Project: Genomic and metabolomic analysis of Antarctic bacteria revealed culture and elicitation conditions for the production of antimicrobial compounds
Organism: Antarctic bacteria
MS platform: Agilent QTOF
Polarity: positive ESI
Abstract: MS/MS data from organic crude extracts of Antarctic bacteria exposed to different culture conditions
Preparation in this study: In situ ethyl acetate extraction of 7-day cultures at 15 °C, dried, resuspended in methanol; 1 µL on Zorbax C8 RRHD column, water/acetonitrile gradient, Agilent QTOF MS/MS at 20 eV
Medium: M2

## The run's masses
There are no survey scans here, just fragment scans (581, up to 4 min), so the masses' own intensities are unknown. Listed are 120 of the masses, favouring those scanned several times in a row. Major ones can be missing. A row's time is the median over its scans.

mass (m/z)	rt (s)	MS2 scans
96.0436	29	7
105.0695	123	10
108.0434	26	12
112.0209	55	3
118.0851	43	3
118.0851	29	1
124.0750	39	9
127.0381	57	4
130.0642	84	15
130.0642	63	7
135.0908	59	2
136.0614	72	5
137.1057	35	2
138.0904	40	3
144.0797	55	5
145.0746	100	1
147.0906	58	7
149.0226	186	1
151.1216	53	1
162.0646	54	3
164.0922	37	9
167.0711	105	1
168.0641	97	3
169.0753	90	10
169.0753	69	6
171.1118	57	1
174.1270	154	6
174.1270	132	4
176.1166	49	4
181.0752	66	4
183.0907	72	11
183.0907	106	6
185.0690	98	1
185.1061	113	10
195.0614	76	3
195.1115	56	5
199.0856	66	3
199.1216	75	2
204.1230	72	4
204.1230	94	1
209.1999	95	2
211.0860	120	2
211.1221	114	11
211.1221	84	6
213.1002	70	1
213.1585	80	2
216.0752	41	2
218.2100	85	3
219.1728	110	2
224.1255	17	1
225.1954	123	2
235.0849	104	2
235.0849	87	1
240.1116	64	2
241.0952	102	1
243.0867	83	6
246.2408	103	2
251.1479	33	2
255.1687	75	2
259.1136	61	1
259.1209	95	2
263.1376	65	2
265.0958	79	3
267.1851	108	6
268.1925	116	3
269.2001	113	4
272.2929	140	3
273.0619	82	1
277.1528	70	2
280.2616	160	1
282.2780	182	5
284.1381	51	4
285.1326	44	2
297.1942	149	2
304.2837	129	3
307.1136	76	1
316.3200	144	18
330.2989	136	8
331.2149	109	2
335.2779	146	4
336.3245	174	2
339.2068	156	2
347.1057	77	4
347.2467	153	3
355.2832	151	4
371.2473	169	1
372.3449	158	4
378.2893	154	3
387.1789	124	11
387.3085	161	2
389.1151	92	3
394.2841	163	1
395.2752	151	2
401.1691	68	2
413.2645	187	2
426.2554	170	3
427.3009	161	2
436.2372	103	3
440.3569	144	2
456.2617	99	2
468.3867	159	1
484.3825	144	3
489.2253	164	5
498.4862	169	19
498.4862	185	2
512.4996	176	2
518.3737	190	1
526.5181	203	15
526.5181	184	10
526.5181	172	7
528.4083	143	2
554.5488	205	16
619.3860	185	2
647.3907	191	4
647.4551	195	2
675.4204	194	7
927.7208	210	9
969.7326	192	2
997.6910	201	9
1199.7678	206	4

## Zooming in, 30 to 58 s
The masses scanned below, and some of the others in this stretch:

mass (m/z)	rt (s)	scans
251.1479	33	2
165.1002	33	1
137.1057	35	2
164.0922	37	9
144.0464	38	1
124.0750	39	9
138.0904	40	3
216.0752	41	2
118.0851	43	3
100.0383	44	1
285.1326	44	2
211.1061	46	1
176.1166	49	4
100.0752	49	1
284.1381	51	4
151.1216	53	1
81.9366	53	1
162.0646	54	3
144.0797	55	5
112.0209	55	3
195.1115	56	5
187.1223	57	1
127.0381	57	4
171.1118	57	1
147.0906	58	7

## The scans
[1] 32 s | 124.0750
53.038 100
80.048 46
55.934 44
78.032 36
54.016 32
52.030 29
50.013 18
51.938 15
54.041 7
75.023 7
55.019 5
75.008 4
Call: C7H10NO+; most likely C7H9NO as [M+H]+. No structure assigned. A better scan would help confirm this. Estimated probability 0.91.

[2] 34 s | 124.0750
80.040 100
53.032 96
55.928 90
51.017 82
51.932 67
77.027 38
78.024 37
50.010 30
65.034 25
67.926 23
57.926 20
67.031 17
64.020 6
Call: C7H10NO+; most likely C7H9NO as [M+H]+. No structure assigned. Some main peaks are unassigned, so the spectrum may be mixed.

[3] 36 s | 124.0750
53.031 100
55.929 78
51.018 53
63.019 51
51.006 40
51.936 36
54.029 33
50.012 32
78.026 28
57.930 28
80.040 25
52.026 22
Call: Ion formula C7H10NO+; adduct and structure open. Some main peaks are unassigned, so the spectrum may be mixed.

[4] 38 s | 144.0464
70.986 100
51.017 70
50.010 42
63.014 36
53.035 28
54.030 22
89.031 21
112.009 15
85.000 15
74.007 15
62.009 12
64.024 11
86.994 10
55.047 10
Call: Best ion formula, uncertain: C6H10NOS+. A better scan would help confirm this. Some main peaks are unassigned, so the spectrum may be mixed.

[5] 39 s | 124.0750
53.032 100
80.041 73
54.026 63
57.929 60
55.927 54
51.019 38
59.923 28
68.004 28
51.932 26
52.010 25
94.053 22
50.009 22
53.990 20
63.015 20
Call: Ion formula C7H10NO+; adduct and structure open. A better scan would help confirm this. Some main peaks are unassigned, so the spectrum may be mixed.

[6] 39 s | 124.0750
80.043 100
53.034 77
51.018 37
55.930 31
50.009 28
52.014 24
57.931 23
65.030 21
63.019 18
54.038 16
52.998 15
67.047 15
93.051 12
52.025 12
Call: Ion formula C7H10NO+; adduct and structure open. A better scan would help confirm this. Some main peaks are unassigned, so the spectrum may be mixed.

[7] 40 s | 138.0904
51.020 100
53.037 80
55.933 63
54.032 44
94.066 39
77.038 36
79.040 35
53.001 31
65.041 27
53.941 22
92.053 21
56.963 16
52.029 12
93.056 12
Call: Fragments: 94.066 C6H8N+, 54.032 C3H4N+, 53.037 C4H5+. C8H12NO+; most likely C8H11NO as [M+H]+. No structure assigned. Estimated probability 0.72.

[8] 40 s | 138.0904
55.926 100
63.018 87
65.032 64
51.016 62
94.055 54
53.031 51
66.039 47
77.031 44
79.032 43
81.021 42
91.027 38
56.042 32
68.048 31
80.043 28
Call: Best ion formula, uncertain: C8H12NO+. A better scan would help confirm this. Some main peaks are unassigned, so the spectrum may be mixed.

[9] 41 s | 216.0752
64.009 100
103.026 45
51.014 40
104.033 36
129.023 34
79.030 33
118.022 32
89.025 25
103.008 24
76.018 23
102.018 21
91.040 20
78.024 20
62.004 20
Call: Best ion formula, uncertain: C11H10N3O2+. A better scan would help confirm this. Some main peaks are unassigned, so the spectrum may be mixed.

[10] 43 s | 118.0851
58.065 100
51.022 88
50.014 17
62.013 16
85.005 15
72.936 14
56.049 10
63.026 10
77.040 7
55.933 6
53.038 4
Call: Fragments: 58.065 C3H8N+, 56.049 C3H6N+, 51.022 C4H3+. Best ion formula, uncertain: C5H12NO2+. Estimated probability 0.67.

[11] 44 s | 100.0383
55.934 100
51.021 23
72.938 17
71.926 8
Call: Ion formula C4H6NO2+; adduct and structure open. A better scan would help confirm this. Some main peaks are unassigned, so the spectrum may be mixed.

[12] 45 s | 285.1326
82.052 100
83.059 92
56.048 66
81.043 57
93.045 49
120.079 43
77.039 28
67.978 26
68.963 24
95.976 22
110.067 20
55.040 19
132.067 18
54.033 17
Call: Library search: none. No confident formula. Low-mass fragments fit 77.039 C6H5+, 56.048 C3H6N+, 54.033 C3H4N+.

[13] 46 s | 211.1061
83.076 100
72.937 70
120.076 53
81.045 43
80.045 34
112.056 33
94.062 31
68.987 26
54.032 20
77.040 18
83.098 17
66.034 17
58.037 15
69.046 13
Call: Best ion formula, uncertain: C10H15N2O3+. A better scan would help confirm this. Some main peaks are unassigned, so the spectrum may be mixed.

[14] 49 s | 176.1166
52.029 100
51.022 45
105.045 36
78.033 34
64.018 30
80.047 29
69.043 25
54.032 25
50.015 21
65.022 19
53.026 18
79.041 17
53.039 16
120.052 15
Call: C10H14N3+; most likely C10H13N3 as [M+H]+. No structure assigned. A better scan would help confirm this. Estimated probability 0.76.

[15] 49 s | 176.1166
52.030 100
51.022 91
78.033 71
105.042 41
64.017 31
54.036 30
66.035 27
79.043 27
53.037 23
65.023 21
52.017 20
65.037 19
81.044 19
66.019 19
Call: C10H14N3+; most likely C10H13N3 as [M+H]+. No structure assigned. A better scan would help confirm this. Estimated probability 0.76.

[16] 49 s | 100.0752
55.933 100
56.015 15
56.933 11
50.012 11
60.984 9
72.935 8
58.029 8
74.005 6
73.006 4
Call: Best ion formula, uncertain: C5H10NO+. A better scan would help confirm this. Some main peaks are unassigned, so the spectrum may be mixed.

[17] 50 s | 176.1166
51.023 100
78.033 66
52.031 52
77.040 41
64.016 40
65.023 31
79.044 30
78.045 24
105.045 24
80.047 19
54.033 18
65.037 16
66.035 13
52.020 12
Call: C10H14N3+; most likely C10H13N3 as [M+H]+. No structure assigned. A better scan would help confirm this. Estimated probability 0.76.

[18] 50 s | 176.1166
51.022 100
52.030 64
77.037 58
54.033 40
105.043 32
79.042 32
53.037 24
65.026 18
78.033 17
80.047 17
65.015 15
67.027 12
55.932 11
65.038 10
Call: Fragments: 105.043 C6H5N2+, 77.037 C6H5+, 54.033 C3H4N+, 51.022 C4H3+. C10H14N3+; most likely C10H13N3 as [M+H]+. No structure assigned. Estimated probability 0.82.

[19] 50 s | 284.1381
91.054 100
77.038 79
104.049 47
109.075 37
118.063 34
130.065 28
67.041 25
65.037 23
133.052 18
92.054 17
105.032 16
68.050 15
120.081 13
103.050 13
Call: Peaks explained: 91.054 C7H7+, 77.038 C6H5+. C16H18N3O2+; most likely C16H17N3O2 as [M+H]+. No structure assigned. Estimated probability 0.79.

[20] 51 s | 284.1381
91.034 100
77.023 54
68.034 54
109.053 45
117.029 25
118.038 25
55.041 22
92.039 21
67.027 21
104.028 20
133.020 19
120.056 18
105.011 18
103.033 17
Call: Ion formula C16H18N3O2+; adduct and structure open. A better scan would help confirm this. Some main peaks are unassigned, so the spectrum may be mixed.

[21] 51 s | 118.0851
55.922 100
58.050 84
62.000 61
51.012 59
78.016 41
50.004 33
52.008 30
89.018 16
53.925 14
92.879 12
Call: Best ion formula, uncertain: C5H12NO2+. Some main peaks are unassigned, so the spectrum may be mixed.

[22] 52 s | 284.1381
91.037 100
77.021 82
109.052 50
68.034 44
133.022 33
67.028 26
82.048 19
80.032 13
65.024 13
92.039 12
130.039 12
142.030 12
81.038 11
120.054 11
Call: C16H18N3O2+; most likely C16H17N3O2 as [M+H]+. No structure assigned. A better scan would help confirm this. Estimated probability 0.75.

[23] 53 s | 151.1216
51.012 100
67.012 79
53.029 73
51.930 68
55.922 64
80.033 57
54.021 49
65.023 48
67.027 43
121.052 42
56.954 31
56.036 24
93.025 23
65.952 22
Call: Best ion formula, uncertain: C9H15N2+. A better scan would help confirm this. Some main peaks are unassigned, so the spectrum may be mixed.

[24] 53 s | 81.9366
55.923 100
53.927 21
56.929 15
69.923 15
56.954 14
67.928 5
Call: Reads as inorganic or metal-containing ion. Estimated probability 0.80.

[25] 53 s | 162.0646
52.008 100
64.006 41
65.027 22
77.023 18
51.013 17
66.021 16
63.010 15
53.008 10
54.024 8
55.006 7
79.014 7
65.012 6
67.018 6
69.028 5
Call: Ion formula C8H8N3O+; adduct and structure open. A better scan would help confirm this. Some main peaks are unassigned, so the spectrum may be mixed.

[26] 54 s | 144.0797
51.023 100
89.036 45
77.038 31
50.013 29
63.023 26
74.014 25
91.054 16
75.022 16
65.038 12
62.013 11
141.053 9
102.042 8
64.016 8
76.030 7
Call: Fragment formulas: 91.054 C7H7+, 77.038 C6H5+, 63.023 C5H3+, 51.023 C4H3+. Ion formula C10H10N+; adduct and structure open. Estimated probability 1.00. Class: Quinolines and derivatives.

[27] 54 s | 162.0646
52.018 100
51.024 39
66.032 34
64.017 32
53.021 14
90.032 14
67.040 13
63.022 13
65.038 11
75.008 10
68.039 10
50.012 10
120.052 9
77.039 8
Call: Peaks explained: 66.032 C4H4N+, 64.017 C4H2N+, 52.018 C3H2N+, 51.024 C4H3+. C8H8N3O+; most likely C8H7N3O as [M+H]+. No structure assigned. Estimated probability 0.92.

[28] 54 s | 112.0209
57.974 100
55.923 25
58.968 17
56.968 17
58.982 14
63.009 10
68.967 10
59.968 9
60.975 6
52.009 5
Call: Reads as inorganic or metal-containing ion. A better scan would help confirm this. Estimated probability 0.78.

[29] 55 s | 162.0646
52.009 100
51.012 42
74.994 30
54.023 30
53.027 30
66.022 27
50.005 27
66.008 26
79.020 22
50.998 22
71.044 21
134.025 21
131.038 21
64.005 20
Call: Ion formula C8H8N3O+; adduct and structure open. A better scan would help confirm this. Some main peaks are unassigned, so the spectrum may be mixed.

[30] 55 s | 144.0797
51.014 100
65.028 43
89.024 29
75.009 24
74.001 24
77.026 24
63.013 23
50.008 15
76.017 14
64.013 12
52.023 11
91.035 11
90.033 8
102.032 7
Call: Ion formula C10H10N+; adduct and structure open. A better scan would help confirm this. Some main peaks are unassigned, so the spectrum may be mixed.

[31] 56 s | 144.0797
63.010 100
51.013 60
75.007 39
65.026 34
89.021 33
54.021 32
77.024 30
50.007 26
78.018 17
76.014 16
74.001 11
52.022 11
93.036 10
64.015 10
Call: Ion formula C10H10N+; adduct and structure open. A better scan would help confirm this. Some main peaks are unassigned, so the spectrum may be mixed.

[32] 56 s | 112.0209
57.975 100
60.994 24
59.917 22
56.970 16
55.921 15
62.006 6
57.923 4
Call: Reads as inorganic or metal-containing ion. Estimated probability 0.80.

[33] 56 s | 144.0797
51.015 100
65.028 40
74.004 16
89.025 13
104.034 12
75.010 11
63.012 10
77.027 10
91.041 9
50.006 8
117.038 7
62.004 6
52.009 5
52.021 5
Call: Ion formula C10H10N+; adduct and structure open. A better scan would help confirm this. Some main peaks are unassigned, so the spectrum may be mixed.

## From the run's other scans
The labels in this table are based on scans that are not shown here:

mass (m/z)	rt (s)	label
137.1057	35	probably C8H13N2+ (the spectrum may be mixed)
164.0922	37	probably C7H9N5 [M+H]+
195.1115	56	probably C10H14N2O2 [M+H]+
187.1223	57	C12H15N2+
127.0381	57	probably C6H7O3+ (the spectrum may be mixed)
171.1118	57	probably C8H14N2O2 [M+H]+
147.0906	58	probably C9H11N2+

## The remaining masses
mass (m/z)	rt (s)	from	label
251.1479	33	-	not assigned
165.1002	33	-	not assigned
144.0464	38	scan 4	tentatively C6H10NOS+ (the spectrum may be mixed)
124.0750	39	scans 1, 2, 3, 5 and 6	probably C7H9NO [M+H]+
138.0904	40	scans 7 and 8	probably C8H11NO [M+H]+
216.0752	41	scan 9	tentatively C11H10N3O2+ (the spectrum may be mixed)
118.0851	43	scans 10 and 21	tentatively C5H12NO2+
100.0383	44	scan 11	probably C4H6NO2+ (the spectrum may be mixed)
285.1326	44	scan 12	not assigned
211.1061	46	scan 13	tentatively C10H15N2O3+ (the spectrum may be mixed)
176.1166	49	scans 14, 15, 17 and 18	probably C10H13N3 [M+H]+
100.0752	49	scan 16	tentatively C5H10NO+ (the spectrum may be mixed)
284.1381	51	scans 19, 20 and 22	probably C16H17N3O2 [M+H]+
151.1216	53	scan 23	tentatively C9H15N2+ (the spectrum may be mixed)
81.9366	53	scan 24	probably an inorganic or metal-containing ion
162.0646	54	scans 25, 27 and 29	probably C8H7N3O [M+H]+
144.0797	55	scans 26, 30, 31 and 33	C10H10N+
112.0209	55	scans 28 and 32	probably an inorganic or metal-containing ion